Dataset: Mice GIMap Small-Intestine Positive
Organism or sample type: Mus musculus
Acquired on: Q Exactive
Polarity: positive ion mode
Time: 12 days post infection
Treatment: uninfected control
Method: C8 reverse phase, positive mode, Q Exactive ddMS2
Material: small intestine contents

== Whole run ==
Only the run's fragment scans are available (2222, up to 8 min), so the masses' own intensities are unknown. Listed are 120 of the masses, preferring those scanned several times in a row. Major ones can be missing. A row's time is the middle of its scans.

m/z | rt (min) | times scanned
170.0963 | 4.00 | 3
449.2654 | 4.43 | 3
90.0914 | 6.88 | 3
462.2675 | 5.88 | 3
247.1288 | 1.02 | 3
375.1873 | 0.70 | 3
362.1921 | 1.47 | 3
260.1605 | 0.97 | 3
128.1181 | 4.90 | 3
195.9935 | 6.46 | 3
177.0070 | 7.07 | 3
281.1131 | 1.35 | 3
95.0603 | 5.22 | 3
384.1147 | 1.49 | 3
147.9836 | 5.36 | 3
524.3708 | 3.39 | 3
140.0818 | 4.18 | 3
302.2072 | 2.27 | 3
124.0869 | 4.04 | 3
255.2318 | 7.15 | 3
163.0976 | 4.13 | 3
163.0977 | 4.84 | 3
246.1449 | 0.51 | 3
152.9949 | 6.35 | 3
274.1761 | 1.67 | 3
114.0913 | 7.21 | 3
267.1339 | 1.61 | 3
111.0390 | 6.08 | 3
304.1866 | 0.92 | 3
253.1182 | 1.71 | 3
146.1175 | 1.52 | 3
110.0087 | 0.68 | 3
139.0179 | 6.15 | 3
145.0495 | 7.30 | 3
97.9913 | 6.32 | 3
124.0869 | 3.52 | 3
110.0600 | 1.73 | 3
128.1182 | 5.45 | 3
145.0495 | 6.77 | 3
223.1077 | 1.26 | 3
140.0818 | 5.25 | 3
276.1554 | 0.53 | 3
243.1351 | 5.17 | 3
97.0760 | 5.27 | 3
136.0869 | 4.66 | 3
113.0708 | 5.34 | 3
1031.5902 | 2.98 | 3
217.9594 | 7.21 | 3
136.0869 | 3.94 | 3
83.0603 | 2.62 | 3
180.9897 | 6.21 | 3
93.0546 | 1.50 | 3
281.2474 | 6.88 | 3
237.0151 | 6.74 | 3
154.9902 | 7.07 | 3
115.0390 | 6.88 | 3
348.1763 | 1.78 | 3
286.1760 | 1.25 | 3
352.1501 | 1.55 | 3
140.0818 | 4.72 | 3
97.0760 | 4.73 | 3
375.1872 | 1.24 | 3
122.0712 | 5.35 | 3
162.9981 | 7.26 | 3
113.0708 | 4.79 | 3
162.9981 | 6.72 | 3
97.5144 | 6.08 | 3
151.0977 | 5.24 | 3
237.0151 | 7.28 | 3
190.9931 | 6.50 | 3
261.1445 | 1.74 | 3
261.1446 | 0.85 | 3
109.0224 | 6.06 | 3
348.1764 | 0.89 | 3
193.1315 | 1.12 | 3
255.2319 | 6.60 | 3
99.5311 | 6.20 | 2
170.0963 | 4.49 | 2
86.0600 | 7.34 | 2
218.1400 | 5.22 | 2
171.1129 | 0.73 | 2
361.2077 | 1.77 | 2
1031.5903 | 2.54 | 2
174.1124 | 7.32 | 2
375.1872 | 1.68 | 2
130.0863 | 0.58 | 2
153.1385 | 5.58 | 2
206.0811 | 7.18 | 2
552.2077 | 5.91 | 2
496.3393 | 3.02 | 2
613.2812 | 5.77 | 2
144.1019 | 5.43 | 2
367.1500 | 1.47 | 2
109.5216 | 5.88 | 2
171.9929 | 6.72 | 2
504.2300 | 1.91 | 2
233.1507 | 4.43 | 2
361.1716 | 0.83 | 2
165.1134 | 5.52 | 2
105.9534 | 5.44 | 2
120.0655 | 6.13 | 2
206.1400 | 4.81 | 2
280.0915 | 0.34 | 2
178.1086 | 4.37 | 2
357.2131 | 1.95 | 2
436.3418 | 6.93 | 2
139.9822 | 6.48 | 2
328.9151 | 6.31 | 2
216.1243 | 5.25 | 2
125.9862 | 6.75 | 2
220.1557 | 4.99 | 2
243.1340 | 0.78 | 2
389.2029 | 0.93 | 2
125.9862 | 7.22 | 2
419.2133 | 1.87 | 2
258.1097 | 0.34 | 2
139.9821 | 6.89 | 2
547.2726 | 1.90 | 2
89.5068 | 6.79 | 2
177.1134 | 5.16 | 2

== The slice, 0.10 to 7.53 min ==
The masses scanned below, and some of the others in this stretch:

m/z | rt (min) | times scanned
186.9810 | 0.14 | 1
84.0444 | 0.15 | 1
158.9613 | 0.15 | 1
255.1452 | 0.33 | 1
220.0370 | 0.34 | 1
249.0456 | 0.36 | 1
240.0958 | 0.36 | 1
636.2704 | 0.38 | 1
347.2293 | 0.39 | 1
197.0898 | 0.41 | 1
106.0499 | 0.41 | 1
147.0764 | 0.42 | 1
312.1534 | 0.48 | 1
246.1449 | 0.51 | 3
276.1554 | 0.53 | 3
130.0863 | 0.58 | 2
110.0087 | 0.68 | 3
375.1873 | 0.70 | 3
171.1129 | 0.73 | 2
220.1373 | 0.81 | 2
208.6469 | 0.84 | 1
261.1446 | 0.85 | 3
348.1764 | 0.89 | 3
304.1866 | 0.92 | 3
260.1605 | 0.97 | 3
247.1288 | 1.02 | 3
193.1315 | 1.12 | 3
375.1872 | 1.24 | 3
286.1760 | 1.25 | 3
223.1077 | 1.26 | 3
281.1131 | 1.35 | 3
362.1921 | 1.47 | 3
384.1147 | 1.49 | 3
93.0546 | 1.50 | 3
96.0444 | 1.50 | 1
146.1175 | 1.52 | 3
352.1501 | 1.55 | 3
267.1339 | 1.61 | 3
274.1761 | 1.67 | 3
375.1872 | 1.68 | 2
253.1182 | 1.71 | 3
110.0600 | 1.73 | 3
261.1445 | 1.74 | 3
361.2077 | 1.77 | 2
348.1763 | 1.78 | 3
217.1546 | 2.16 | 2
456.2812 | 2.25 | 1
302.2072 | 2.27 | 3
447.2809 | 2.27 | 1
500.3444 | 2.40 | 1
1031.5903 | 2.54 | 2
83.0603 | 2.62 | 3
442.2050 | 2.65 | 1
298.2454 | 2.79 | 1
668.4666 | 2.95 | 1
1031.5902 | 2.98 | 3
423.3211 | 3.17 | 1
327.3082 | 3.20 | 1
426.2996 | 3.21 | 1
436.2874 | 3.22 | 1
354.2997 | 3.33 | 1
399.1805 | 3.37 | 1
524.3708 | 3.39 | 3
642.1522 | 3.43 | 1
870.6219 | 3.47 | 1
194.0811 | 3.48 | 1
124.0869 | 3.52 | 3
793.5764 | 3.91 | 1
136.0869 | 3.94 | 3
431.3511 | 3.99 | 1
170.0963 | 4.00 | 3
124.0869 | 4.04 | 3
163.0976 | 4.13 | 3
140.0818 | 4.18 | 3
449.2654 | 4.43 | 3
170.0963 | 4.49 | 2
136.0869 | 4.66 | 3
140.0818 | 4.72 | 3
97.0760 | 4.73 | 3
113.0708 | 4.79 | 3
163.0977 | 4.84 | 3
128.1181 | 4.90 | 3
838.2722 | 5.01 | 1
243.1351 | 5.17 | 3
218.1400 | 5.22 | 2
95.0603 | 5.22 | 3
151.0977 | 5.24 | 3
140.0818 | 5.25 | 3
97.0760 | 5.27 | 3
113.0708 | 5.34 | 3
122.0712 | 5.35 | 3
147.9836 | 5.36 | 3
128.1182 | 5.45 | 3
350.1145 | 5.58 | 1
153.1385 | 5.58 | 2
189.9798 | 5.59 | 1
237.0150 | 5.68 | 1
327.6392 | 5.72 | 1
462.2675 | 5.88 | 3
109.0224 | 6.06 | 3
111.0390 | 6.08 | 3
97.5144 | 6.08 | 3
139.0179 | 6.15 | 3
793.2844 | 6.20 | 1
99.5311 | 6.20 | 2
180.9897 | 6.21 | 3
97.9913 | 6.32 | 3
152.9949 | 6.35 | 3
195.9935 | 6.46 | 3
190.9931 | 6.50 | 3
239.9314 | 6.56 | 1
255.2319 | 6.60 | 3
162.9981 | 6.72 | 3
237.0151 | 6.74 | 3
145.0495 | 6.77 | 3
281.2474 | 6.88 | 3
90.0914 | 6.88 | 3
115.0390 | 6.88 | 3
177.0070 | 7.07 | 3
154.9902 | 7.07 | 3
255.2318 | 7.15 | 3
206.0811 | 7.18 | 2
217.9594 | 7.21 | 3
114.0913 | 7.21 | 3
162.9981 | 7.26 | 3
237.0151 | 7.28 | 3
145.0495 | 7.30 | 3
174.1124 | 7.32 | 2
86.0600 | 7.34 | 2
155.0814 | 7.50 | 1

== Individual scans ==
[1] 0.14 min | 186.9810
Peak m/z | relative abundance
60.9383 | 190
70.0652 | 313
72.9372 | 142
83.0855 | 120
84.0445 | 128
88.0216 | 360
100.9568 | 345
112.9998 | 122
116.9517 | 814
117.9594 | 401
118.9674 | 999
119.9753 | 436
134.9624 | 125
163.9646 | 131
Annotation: Reads as inorganic or metal-containing ion.

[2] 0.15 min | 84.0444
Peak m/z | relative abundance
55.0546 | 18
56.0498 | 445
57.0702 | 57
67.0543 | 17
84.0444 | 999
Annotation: Likely formula C4H5NO ([M+H]+, ion C4H6NO+).
Assigned peaks:
  56.0498 C3H6N+ (loss of CO)
  84.0444 C4H6NO+ (precursor)

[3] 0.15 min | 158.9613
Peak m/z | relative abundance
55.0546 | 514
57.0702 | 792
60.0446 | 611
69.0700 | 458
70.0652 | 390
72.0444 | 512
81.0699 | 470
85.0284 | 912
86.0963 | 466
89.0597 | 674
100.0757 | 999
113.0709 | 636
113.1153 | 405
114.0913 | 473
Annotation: Reads as salt cluster ion. This scan alone may not settle the call.

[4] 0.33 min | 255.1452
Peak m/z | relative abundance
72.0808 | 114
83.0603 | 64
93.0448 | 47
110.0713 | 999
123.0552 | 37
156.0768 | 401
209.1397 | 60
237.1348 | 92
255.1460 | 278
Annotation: [M+H]+ of C11H18N4O3; probably valylhistidine, CC(C)C(N)C(=O)NC(Cc1cnc[nH]1)C(=O)O or a near isomer.
Assigned peaks:
  72.0808 C4H10N+
  83.0603 C4H7N2+
  93.0448 C5H5N2+
  110.0713 C5H8N3+
  156.0768 C6H10N3O2+ (loss of C5H9NO)
  209.1397 C10H17N4O+ (loss of CH2O2)
  237.1348 C11H17N4O2+ (loss of H2O)
  255.1460 C11H19N4O3+ (precursor)

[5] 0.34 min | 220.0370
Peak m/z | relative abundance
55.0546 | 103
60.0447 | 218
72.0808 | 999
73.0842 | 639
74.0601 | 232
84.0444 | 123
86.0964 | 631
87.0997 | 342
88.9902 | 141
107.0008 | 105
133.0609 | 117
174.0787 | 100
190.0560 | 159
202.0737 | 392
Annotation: Ion formula probably C9H11KNO3+. This scan alone may not settle the call. Much of the strong signal is not assigned to this ion.

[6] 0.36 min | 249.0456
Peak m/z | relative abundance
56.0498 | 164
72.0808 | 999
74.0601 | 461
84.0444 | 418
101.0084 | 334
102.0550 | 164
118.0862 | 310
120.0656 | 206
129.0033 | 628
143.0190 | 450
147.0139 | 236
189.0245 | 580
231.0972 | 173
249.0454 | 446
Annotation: Neutral losses: C2H4O2 to 189.0245. By mass alone: 56.0498 C3H6N+.

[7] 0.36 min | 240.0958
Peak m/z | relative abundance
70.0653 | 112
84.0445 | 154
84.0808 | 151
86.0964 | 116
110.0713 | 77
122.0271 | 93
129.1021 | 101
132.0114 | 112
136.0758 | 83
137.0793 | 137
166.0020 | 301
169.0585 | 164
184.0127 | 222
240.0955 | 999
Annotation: Ion formula probably C8H15N3NaO4+. This ion alone may not settle the call.
Assigned peaks:
  70.0653 C4H8N+
  84.0445 C4H6NO+
  84.0808 C5H10N+
  86.0964 C5H12N+
  110.0713 C5H8N3+
  129.1021 C6H13N2O+
  169.0585 C5H10N2NaO3+ (loss of C3H5NO)
  240.0955 C8H15N3NaO4+ (precursor)

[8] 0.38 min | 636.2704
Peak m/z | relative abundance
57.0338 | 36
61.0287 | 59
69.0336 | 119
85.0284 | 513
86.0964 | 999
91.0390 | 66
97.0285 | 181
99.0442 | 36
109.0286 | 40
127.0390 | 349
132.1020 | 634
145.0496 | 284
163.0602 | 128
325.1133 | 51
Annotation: Ranked ion formulas (unconfirmed): C24H46NO18+, score 0.78; C28H48NO11P2+, score 0.17. Assuming C24H46NO18+: assigned ions: 325.1133 C12H21O10+, 163.0602 C6H11O5+, 145.0496 C6H9O4+, 132.1020 C6H14NO2+, 127.0390 C6H7O3+, 109.0286 C6H5O2+, 97.0285 C5H5O2+, 91.0390 C3H7O3+, 86.0964 C5H12N+, 85.0284 C4H5O2+, 69.0336 C4H5O+, 61.0287 C2H5O2+.

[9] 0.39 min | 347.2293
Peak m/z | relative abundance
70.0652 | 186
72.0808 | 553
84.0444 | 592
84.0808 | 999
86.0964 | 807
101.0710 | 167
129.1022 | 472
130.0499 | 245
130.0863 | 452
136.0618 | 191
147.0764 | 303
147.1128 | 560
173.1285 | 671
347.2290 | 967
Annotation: Likely formula C15H30N4O5 ([M+H]+, ion C15H31N4O5+).
Assigned peaks:
  70.0652 C4H8N+
  72.0808 C4H10N+
  84.0444 C4H6NO+
  84.0808 C5H10N+
  86.0964 C5H12N+
  101.0710 C4H9N2O+
  129.1022 C6H13N2O+
  130.0499 C5H8NO3+
  130.0863 C6H12NO2+
  147.0764 C5H11N2O3+
  147.1128 C6H15N2O2+
  173.1285 C8H17N2O2+
  347.2290 C15H31N4O5+ (precursor)
Structure candidates for C15H30N4O5 [M+H]+, most likely first:
  isoleucylseryllysine, CCC(C)C(N)C(=O)NC(CO)C(=O)NC(CCCCN)C(=O)O (0.13)
  Leu-Ser-Lys, CC(C)CC(N)C(=O)NC(CO)C(=O)NC(CCCCN)C(=O)O (0.09)
  serylisoleucyllysine, CCC(C)C(NC(=O)C(N)CO)C(=O)NC(CCCCN)C(=O)O (0.06)
  serylleucyllysine, CC(C)CC(NC(=O)C(N)CO)C(=O)NC(CCCCN)C(=O)O (0.05)
  other (0.67)

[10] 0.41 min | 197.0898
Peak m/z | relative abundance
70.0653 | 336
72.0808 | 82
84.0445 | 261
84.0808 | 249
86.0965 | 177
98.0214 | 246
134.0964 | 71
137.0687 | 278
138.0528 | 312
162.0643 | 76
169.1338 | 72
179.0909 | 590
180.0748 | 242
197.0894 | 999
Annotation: Ion formula probably C7H14N2NaO3+.
Assigned peaks:
  70.0653 C4H8N+
  72.0808 C4H10N+
  84.0445 C4H6NO+
  84.0808 C5H10N+
  86.0965 C5H12N+
  98.0214 C2H5NNaO2+ (loss of C5H9NO)
  137.0687 C5H10N2NaO+ (loss of C2H4O2)
  138.0528 C5H9NNaO2+ (loss of C2H5NO)
  197.0894 C7H14N2NaO3+ (precursor)

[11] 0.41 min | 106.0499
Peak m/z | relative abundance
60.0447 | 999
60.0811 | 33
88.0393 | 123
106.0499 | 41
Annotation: Likely SERINE, NC(CO)C(=O)O (C3H7NO3, [M+H]+).
Assigned peaks:
  60.0447 C2H6NO+ (loss of CH2O2)
  88.0393 C3H6NO2+ (loss of H2O)
  106.0499 C3H8NO3+ (precursor)
Structure candidates for C3H7NO3 [M+H]+, most likely first:
  SERINE, NC(CO)C(=O)O (0.81)
  other (0.19)

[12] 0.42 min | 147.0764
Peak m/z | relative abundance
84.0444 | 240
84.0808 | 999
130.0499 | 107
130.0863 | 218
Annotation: Ion formula C5H11N2O3+; adduct and structure open.

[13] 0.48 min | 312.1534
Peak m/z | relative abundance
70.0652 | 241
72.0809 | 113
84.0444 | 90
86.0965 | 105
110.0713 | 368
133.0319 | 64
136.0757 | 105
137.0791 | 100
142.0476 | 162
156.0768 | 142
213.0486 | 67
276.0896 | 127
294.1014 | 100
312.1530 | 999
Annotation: Likely formula C12H23N3O5 ([M+Na]+, ion C12H23N3NaO5+). This ion alone may not settle the call.
Assigned peaks:
  70.0652 C4H8N+
  72.0809 C4H10N+
  84.0444 C4H6NO+
  86.0965 C5H12N+
  110.0713 C5H8N3+
  136.0757 C8H10NO+
  142.0476 C4H9NNaO3+
  156.0768 C6H10N3O2+
  213.0486 C6H10N2NaO5+ (loss of C6H13N)
  312.1530 C12H23N3NaO5+ (precursor)

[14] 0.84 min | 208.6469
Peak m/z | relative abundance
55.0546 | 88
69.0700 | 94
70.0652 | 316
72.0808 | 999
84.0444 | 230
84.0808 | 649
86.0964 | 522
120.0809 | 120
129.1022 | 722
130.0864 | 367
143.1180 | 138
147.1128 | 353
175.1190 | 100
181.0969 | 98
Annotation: No annotation.

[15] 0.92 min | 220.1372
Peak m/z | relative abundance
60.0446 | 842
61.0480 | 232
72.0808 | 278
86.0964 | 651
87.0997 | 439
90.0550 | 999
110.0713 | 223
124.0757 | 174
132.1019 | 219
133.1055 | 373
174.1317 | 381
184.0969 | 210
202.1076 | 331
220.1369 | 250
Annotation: Tentatively Leu-Ser, CC(C)CC(N)C(=O)NC(CO)C(=O)O or a related isomer (C9H18N2O4, [M+H]+). The selected precursor is its M+1 isotope peak.

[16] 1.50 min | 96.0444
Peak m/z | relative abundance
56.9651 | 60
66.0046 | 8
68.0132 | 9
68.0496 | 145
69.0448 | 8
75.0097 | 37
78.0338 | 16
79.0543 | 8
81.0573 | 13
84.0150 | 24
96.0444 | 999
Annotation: Likely formula C5H5NO ([M+H]+, ion C5H6NO+).
Assigned peaks:
  68.0132 C3H2NO+ (loss of C2H4)
  68.0496 C4H6N+ (loss of CO)
  78.0338 C5H4N+ (loss of H2O)
  96.0444 C5H6NO+ (precursor)
Structure candidates for C5H5NO [M+H]+, most likely first:
  3-hydroxypyridine, Oc1cccnc1 (0.30)
  4-Pyridinol, O=c1cc[nH]cc1 (0.06)
  1H-Pyrrole-2-carbaldehyde, O=Cc1ccc[nH]1 (0.05)
  other (0.59)

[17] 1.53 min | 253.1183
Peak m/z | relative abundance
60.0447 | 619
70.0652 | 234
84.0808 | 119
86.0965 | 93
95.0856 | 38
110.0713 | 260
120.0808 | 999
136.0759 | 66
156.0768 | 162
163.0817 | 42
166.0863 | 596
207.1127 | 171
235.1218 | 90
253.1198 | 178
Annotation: Formula C12H16N2O4, ion [M+H]+. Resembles Ser-phe (NC(CO)C(=O)NC(Cc1ccccc1)C(=O)O) but not peak for peak; possibly an isomer.
Assigned peaks:
  60.0447 C2H6NO+
  70.0652 C4H8N+
  84.0808 C5H10N+
  86.0965 C5H12N+
  95.0856 C7H11+
  120.0808 C8H10N+
  136.0759 C8H10NO+
  166.0863 C9H12NO2+ (loss of C3H5NO2)
  207.1127 C11H15N2O2+ (loss of CH2O2)
  253.1198 C12H17N2O4+ (precursor)

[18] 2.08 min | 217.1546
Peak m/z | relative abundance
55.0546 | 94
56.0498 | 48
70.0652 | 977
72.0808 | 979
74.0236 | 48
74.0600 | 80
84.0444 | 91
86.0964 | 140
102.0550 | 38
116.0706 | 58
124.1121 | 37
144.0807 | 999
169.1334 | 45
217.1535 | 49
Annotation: Likely formula C10H20N2O3 ([M+H]+, ion C10H21N2O3+). Class: Carboxylic acids and derivatives.
Assigned peaks:
  55.0546 C4H7+
  56.0498 C3H6N+
  70.0652 C4H8N+
  72.0808 C4H10N+
  74.0236 C2H4NO2+
  74.0600 C3H8NO+
  84.0444 C4H6NO+
  86.0964 C5H12N+
  116.0706 C5H10NO2+
  169.1334 C9H17N2O+ (loss of CH4O2)
  217.1535 C10H21N2O3+ (precursor)

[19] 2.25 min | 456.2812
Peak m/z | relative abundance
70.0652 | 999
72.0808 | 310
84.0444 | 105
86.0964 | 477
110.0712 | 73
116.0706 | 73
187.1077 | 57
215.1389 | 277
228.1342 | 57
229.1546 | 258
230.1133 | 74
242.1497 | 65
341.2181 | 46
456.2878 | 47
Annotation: Ion formula probably C21H38N5O6+.
Assigned peaks:
  70.0652 C4H8N+
  72.0808 C4H10N+
  84.0444 C4H6NO+
  86.0964 C5H12N+
  110.0712 C5H8N3+
  116.0706 C5H10NO2+
  187.1077 C8H15N2O3+
  215.1389 C10H19N2O3+
  228.1342 C10H18N3O3+
  229.1546 C11H21N2O3+
  230.1133 C9H16N3O4+
  242.1497 C11H20N3O3+
  341.2181 C16H29N4O4+

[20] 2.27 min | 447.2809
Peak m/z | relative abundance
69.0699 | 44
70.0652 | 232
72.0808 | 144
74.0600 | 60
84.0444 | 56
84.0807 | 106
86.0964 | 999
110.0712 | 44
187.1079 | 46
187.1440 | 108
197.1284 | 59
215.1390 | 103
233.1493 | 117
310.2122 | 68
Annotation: Likely formula C20H38N4O7 ([M+H]+, ion C20H39N4O7+).
Assigned peaks:
  69.0699 C5H9+
  70.0652 C4H8N+
  72.0808 C4H10N+
  74.0600 C3H8NO+
  84.0444 C4H6NO+
  84.0807 C5H10N+
  86.0964 C5H12N+
  110.0712 C5H8N3+
  187.1079 C8H15N2O3+
  187.1440 C9H19N2O2+
  197.1284 C10H17N2O2+
  215.1390 C10H19N2O3+
  233.1493 C10H21N2O4+
  310.2122 C16H28N3O3+

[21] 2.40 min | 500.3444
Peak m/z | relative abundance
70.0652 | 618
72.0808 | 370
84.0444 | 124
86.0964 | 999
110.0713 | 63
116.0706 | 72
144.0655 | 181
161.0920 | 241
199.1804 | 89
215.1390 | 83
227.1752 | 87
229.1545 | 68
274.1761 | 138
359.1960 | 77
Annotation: Ion formula probably C24H46N5O6+. This ion alone may not settle the call.
Assigned peaks:
  70.0652 C4H8N+
  72.0808 C4H10N+
  84.0444 C4H6NO+
  86.0964 C5H12N+
  110.0713 C5H8N3+
  116.0706 C5H10NO2+
  144.0655 C6H10NO3+
  161.0920 C6H13N2O3+
  199.1804 C11H23N2O+
  215.1390 C10H19N2O3+
  227.1752 C12H23N2O2+
  229.1545 C11H21N2O3+
  274.1761 C12H24N3O4+

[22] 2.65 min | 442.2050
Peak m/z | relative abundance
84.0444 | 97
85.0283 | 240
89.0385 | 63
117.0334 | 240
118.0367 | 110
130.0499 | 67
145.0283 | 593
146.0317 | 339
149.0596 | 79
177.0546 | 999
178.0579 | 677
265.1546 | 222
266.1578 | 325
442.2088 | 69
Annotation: Likely Diferuloyl putrescine, COc1cc(C=CC(=O)NCCCCNC(=O)C=Cc2ccc(O)c(OC)c2)ccc1O (C24H28N2O6, [M+H]+). The selected precursor is its M+1 isotope peak.

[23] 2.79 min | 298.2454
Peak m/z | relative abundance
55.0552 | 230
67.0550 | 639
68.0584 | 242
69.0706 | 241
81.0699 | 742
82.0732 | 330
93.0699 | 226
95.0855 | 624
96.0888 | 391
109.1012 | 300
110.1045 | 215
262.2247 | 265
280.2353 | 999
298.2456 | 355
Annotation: Ion formula C18H33O3+; adduct and structure open. The selected precursor is its M+1 isotope peak.

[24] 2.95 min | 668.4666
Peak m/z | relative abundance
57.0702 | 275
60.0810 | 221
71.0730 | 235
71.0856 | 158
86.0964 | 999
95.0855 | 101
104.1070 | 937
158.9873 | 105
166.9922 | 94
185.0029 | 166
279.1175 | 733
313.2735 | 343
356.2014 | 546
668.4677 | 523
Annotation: Ranked ion formulas (unconfirmed): C37H67NO7P+, score 0.08. By mass alone: 104.1070 C5H14NO+, 95.0855 C7H11+, 86.0964 C5H12N+, 71.0856 C5H11+, 60.0810 C3H10N+, 57.0702 C4H9+. Often a marker: 104.1070 (choline); isomers are possible.

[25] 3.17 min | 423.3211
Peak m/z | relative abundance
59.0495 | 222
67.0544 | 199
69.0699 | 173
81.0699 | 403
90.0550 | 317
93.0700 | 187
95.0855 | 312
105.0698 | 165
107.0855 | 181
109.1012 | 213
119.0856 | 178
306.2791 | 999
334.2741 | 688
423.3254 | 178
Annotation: Likely formula C24H42N2O4 ([M+H]+, ion C24H43N2O4+).
Assigned peaks:
  59.0495 C3H7O+
  67.0544 C5H7+
  69.0699 C5H9+
  81.0699 C6H9+
  90.0550 C3H8NO2+
  93.0700 C7H9+
  95.0855 C7H11+
  105.0698 C8H9+
  107.0855 C8H11+
  109.1012 C8H13+
  119.0856 C9H11+
  306.2791 C20H36NO+
  334.2741 C21H36NO2+ (loss of C3H7NO2)
  423.3254 C24H43N2O4+ (precursor)

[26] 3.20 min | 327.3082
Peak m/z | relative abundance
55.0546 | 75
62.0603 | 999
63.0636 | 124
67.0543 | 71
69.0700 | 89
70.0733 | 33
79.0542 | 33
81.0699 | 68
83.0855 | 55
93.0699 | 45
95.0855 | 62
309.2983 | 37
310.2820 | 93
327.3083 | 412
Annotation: By mass alone: 95.0855 C7H11+, 83.0855 C6H11+, 81.0699 C6H9+, 69.0700 C5H9+, 67.0543 C5H7+, 62.0603 C2H8NO+, 55.0546 C4H7+.

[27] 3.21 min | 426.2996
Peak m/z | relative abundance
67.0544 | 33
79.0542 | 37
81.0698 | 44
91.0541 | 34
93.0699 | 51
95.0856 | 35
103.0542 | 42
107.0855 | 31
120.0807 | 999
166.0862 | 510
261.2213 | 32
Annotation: Likely formula C27H39NO3 ([M+H]+, ion C27H40NO3+).
Assigned peaks:
  81.0698 C6H9+
  93.0699 C7H9+
  103.0542 C8H7+
  120.0807 C8H10N+
  166.0862 C9H12NO2+

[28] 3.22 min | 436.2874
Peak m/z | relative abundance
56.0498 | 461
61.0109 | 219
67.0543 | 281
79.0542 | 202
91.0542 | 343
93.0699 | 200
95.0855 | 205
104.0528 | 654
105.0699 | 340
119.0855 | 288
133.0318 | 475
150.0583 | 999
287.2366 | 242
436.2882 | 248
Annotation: Likely formula C25H41NO3S ([M+H]+, ion C25H42NO3S+).
Assigned peaks:
  56.0498 C3H6N+
  61.0109 C2H5S+
  67.0543 C5H7+
  79.0542 C6H7+
  91.0542 C7H7+
  93.0699 C7H9+
  95.0855 C7H11+
  104.0528 C4H10NS+
  105.0699 C8H9+
  119.0855 C9H11+
  133.0318 C5H9O2S+
  150.0583 C5H12NO2S+
  287.2366 C20H31O+
  436.2882 C25H42NO3S+ (precursor)

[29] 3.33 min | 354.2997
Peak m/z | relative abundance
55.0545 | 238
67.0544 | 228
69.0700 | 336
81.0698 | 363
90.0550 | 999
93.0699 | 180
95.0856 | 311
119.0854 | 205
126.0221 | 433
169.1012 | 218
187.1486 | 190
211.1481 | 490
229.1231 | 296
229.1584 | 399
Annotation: Tentatively the lipid FA 18:1 amide of alanine (C21H39NO3, [M+H]+).
Assigned peaks:
  55.0545 C4H7+
  67.0544 C5H7+
  69.0700 C5H9+
  81.0698 C6H9+
  90.0550 C3H8NO2+
  93.0699 C7H9+
  95.0856 C7H11+
  119.0854 C9H11+
  169.1012 C13H13+
  187.1486 C14H19+

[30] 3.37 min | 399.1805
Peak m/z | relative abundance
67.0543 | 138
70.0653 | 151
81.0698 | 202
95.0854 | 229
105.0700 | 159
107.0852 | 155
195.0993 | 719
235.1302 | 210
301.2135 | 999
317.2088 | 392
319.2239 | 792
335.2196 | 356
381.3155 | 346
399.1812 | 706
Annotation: Neutral losses: SO3 to 319.2239. By mass alone: 107.0852 C8H11+, 105.0700 C8H9+, 95.0854 C7H11+, 81.0698 C6H9+, 70.0653 C4H8N+, 67.0543 C5H7+. Often a marker: 70.0653 (proline immonium); isomers are possible.

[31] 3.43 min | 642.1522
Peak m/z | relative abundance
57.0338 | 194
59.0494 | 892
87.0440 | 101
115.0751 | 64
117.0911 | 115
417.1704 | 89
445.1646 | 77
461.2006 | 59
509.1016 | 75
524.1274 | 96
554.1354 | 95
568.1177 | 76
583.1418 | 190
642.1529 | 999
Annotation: By mass alone: 117.0911 C6H13O2+, 115.0751 C6H11O2+, 87.0440 C4H7O2+, 59.0494 C3H7O+, 57.0338 C3H5O+.

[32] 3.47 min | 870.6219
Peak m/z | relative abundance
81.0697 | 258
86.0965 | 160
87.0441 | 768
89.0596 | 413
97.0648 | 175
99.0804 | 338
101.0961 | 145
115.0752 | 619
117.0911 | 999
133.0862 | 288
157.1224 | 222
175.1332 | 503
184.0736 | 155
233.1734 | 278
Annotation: Ion formula probably C48H89NO10P+.
Assigned peaks:
  81.0697 C6H9+
  86.0965 C5H12N+
  87.0441 C4H7O2+
  97.0648 C6H9O+
  99.0804 C6H11O+
  101.0961 C6H13O+
  115.0752 C6H11O2+
  117.0911 C6H13O2+
  157.1224 C9H17O2+
  175.1332 C9H19O3+
  184.0736 C5H15NO4P+

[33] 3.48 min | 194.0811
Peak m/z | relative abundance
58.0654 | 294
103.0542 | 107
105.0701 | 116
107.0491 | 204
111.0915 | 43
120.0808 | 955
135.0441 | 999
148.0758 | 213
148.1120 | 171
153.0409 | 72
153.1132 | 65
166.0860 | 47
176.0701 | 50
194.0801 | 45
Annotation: Likely formula C10H11NO3 ([M+H]+, ion C10H12NO3+).
Assigned peaks:
  58.0654 C3H8N+
  103.0542 C8H7+ (loss of C2H5NO3)
  105.0701 C8H9+ (loss of C2H3NO3)
  107.0491 C7H7O+ (loss of C3H5NO2)
  120.0808 C8H10N+ (loss of C2H2O3)
  135.0441 C8H7O2+ (loss of C2H5NO)
  148.0758 C9H10NO+ (loss of CH2O2)
  166.0860 C9H12NO2+ (loss of CO)
  176.0701 C10H10NO2+ (loss of H2O)
  194.0801 C10H12NO3+ (precursor)
Structure candidates for C10H11NO3 [M+H]+, most likely first:
  N-Formyl-phenylalanine, O=CNC(Cc1ccccc1)C(=O)O (0.21)
  Phenylacetylglycine, O=C(O)CNC(=O)Cc1ccccc1 (0.04)
  other (0.75)

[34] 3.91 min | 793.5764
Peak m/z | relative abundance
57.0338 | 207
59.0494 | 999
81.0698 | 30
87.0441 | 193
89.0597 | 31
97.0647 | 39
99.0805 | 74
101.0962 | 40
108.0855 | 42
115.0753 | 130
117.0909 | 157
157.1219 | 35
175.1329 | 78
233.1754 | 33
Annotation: By mass alone: 117.0909 C6H13O2+, 115.0753 C6H11O2+, 99.0805 C6H11O+, 87.0441 C4H7O2+, 59.0494 C3H7O+, 57.0338 C3H5O+.

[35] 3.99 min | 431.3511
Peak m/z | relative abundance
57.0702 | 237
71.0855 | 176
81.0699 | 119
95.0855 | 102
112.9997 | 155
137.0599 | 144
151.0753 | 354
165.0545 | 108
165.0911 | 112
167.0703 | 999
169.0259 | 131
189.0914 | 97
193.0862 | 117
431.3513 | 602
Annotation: Ion formula C28H47O3+; adduct and structure open.
Assigned peaks:
  57.0702 C4H9+
  71.0855 C5H11+
  81.0699 C6H9+
  95.0855 C7H11+
  137.0599 C8H9O2+
  151.0753 C9H11O2+
  165.0545 C9H9O3+
  165.0911 C10H13O2+
  167.0703 C9H11O3+
  189.0914 C12H13O2+
  193.0862 C11H13O3+
  431.3513 C28H47O3+ (precursor)

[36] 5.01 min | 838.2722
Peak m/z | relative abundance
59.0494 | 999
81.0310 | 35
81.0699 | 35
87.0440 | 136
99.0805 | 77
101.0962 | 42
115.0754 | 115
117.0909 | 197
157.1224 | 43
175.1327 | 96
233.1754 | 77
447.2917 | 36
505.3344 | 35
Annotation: By mass alone: 117.0909 C6H13O2+, 115.0754 C6H11O2+, 99.0805 C6H11O+, 87.0440 C4H7O2+, 59.0494 C3H7O+.

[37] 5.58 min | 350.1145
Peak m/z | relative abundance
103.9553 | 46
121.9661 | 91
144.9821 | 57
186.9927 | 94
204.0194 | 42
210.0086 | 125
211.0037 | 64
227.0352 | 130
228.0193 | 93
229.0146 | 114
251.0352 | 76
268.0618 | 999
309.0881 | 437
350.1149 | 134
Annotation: Ranked ion formulas (unconfirmed): C14H21N3NaO4S+, score 0.11.

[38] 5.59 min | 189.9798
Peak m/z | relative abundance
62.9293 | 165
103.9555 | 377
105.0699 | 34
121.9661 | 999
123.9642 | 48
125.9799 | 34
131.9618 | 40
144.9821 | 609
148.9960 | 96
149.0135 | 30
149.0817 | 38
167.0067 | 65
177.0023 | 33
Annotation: Reads as inorganic or metal-containing ion.

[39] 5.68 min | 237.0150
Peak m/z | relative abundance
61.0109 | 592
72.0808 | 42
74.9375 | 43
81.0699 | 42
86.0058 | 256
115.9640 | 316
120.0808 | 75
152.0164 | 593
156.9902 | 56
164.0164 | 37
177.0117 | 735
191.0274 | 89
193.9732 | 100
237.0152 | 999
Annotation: Likely formula C10H8N2OS2 ([M+H]+, ion C10H9N2OS2+). Class: Benzothiazoles.
Assigned peaks:
  61.0109 C2H5S+
  86.0058 C3H4NS+
  152.0164 C7H6NOS+ (loss of C3H3NS)
  164.0164 C8H6NOS+ (loss of C2H3NS)
  177.0117 C8H5N2OS+ (loss of C2H4S)
  191.0274 C9H7N2OS+ (loss of CH2S)
  237.0152 C10H9N2OS2+ (precursor)
Structure candidates for C10H8N2OS2 [M+H]+, most likely first:
  2-(4,5-dihydro-1,3-thiazol-2-yl)-1,3-benzothiazol-6-ol, Oc1ccc2nc(C3=NCCS3)sc2c1 (0.52)
  2-(4,5-dihydro-1,3-thiazol-2-yl)-1,2-benzothiazol-3-one, O=c1c2ccccc2sn1C1=NCCS1 (0.04)
  2-(4,5-dihydro-1,3-thiazol-2-yl)-1,3-benzothiazol-4-ol, Oc1cccc2sc(C3=NCCS3)nc12 (0.04)
  other (0.40)

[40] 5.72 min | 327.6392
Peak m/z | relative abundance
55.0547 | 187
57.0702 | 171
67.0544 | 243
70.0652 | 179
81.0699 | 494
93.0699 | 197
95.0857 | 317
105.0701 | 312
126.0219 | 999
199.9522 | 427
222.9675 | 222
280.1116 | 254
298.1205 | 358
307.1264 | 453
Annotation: By mass alone: 105.0701 C8H9+, 95.0857 C7H11+, 93.0699 C7H9+, 81.0699 C6H9+, 70.0652 C4H8N+, 67.0544 C5H7+, 57.0702 C4H9+, 55.0547 C4H7+. Often a marker: 70.0652 (proline immonium); isomers are possible.

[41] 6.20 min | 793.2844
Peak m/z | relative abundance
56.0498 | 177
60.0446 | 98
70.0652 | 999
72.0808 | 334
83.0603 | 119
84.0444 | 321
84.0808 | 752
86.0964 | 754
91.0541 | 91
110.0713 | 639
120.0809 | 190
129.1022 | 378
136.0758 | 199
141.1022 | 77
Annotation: By mass alone: 141.1022 C7H13N2O+, 136.0758 C8H10NO+, 129.1022 C6H13N2O+, 120.0809 C8H10N+, 110.0713 C5H8N3+, 91.0541 C7H7+, 86.0964 C5H12N+, 84.0808 C5H10N+, 84.0444 C4H6NO+, 83.0603 C4H7N2+, 72.0808 C4H10N+, 70.0652 C4H8N+, 60.0446 C2H6NO+, 56.0498 C3H6N+. Often a marker: 136.0758 (tyrosine immonium), 120.0809 (phenylalanine immonium), 110.0713 (histidine immonium); isomers are possible.

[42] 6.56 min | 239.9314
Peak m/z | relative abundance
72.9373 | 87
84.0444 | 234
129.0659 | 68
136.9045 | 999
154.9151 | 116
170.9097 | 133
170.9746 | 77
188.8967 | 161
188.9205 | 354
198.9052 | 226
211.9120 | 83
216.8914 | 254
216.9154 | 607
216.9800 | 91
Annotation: Reads as inorganic or metal-containing ion.

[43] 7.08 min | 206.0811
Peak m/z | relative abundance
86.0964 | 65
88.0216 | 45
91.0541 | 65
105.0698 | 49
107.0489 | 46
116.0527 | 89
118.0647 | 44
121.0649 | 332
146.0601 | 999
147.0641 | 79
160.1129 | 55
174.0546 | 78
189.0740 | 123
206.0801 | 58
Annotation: Likely formula C11H11NO3 ([M+H]+, ion C11H12NO3+).
Assigned peaks:
  91.0541 C7H7+
  105.0698 C8H9+
  107.0489 C7H7O+ (loss of C4H5NO2)
  118.0647 C8H8N+ (loss of C3H4O3)
  121.0649 C8H9O+ (loss of C3H3NO2)
  146.0601 C9H8NO+ (loss of C2H4O2)
  174.0546 C10H8NO2+ (loss of CH4O)
  206.0801 C11H12NO3+ (precursor)

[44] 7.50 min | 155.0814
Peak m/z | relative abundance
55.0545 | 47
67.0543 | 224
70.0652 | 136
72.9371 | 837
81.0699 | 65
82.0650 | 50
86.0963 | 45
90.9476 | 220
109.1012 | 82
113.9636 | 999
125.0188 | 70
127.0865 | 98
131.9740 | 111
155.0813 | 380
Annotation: Ion formula C7H11N2O2+; adduct and structure open. Much of the strong signal is not assigned to this ion.

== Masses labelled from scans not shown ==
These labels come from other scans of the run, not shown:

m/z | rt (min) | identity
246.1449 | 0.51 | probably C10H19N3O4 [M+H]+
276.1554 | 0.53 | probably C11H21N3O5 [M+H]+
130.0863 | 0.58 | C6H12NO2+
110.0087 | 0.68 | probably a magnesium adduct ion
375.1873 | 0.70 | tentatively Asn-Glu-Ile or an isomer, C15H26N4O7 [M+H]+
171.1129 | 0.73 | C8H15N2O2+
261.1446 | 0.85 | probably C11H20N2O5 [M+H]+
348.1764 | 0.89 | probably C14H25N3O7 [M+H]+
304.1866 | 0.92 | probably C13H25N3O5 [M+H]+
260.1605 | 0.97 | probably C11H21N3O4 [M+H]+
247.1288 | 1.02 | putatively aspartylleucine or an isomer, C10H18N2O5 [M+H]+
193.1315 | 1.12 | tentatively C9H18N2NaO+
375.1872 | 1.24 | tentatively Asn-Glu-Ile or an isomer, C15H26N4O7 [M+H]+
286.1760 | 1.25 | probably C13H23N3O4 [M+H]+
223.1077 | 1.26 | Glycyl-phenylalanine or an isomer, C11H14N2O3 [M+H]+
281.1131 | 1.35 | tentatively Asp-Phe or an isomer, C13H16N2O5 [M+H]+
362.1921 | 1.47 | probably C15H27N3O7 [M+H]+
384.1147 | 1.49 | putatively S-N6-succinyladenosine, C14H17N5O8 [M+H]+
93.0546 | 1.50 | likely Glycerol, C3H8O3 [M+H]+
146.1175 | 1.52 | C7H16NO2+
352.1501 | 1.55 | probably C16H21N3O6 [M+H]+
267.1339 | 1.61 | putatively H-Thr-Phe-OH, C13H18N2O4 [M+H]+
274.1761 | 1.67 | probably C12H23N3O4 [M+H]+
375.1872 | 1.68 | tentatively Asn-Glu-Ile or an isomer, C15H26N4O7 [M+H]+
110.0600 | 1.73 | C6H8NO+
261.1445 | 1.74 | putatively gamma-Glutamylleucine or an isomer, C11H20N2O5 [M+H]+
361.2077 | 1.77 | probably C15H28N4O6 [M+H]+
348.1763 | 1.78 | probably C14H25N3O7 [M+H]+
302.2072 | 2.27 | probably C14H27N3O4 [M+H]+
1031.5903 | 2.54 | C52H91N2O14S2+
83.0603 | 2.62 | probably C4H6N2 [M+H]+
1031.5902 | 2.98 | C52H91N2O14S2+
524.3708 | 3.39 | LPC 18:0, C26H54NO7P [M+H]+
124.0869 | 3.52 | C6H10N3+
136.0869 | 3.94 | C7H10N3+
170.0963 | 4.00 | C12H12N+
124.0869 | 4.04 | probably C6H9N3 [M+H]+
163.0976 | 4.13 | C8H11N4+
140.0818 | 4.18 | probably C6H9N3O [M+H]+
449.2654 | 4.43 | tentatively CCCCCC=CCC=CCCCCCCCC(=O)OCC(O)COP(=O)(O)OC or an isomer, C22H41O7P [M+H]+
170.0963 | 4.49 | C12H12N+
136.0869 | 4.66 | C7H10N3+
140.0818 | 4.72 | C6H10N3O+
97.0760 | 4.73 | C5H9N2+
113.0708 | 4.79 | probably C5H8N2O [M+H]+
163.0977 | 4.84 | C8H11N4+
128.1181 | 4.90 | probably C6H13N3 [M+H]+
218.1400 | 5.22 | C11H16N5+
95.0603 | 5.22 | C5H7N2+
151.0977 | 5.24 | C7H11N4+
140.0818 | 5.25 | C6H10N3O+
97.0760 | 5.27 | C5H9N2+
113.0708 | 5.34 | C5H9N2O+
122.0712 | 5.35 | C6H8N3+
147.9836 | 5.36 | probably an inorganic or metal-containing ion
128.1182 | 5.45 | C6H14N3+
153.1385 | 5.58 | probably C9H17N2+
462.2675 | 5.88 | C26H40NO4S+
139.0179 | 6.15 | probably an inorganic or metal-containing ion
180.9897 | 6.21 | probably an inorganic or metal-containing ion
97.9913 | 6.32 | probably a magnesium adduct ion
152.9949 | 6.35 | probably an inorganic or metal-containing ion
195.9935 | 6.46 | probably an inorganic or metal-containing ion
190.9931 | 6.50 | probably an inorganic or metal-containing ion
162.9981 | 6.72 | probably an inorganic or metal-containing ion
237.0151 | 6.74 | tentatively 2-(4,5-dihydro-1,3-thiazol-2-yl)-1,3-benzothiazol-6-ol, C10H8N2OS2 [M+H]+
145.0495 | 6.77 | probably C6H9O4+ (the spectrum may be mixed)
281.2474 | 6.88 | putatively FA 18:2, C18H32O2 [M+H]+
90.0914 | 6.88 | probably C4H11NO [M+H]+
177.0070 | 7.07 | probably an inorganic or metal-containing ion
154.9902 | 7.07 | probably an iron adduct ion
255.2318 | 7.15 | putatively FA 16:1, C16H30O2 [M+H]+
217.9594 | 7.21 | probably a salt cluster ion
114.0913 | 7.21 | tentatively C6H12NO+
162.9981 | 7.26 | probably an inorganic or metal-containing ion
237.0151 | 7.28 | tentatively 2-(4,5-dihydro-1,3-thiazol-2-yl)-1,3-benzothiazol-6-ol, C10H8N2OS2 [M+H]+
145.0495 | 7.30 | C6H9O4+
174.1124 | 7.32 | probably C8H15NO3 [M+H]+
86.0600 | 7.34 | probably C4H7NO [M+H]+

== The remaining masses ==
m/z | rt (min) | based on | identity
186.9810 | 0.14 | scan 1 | probably an inorganic or metal-containing ion
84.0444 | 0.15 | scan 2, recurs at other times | probably C4H5NO [M+H]+ (perhaps background, or a peak's tail)
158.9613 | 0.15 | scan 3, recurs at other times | probably a salt cluster ion (perhaps background, or a peak's tail)
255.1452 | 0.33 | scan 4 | likely valylhistidine or an isomer, C11H18N4O3 [M+H]+
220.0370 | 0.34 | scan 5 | tentatively C9H11KNO3+ (the spectrum may be mixed)
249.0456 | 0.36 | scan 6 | unknown
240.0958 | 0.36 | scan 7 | tentatively C8H15N3NaO4+
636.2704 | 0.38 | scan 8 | unknown
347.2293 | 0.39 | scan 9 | probably C15H30N4O5 [M+H]+
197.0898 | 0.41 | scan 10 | tentatively C7H14N2NaO3+
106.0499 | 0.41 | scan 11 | likely SERINE, C3H7NO3 [M+H]+
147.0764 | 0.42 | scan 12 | probably C5H11N2O3+
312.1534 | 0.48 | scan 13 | probably C12H23N3O5 [M+Na]+
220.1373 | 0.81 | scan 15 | perhaps an isotope peak of C9H19N2O4+
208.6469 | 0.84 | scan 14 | unknown
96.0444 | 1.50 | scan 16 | probably C5H5NO [M+H]+
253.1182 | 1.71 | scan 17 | tentatively Ser-phe or an isomer, C12H16N2O4 [M+H]+
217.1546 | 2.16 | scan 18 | probably C10H20N2O3 [M+H]+
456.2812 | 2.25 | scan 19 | tentatively C21H38N5O6+
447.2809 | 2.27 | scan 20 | probably C20H38N4O7 [M+H]+
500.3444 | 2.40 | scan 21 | tentatively C24H46N5O6+
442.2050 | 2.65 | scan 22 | perhaps an isotope peak of C24H29N2O6+
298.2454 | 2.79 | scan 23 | perhaps an isotope peak of C18H33O3+
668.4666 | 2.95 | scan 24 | unknown
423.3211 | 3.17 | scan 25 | probably C24H42N2O4 [M+H]+
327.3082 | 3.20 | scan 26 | unknown
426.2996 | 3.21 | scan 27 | probably C27H39NO3 [M+H]+
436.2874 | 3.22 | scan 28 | probably C25H41NO3S [M+H]+
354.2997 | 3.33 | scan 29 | tentatively FA 18:1 amide of alanine, C21H39NO3 [M+H]+
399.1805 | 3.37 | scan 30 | unknown
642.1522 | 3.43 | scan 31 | unknown
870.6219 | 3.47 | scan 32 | tentatively C48H89NO10P+
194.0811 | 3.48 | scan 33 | probably C10H11NO3 [M+H]+
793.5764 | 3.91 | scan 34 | unknown
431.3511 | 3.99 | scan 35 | C28H47O3+
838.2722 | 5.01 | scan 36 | unknown
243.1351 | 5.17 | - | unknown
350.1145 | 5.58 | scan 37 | unknown
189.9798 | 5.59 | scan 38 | probably an inorganic or metal-containing ion
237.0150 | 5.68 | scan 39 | probably C10H8N2OS2 [M+H]+
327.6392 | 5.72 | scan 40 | unknown
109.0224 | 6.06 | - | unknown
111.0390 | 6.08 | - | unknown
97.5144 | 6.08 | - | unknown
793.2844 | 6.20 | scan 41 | unknown
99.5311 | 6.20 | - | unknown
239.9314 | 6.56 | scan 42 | probably an inorganic or metal-containing ion
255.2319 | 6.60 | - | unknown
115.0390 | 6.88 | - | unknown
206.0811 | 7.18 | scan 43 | probably C11H11NO3 [M+H]+
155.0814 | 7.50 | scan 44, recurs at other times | probably C7H11N2O2+ (the spectrum may be mixed) (perhaps background, or a peak's tail)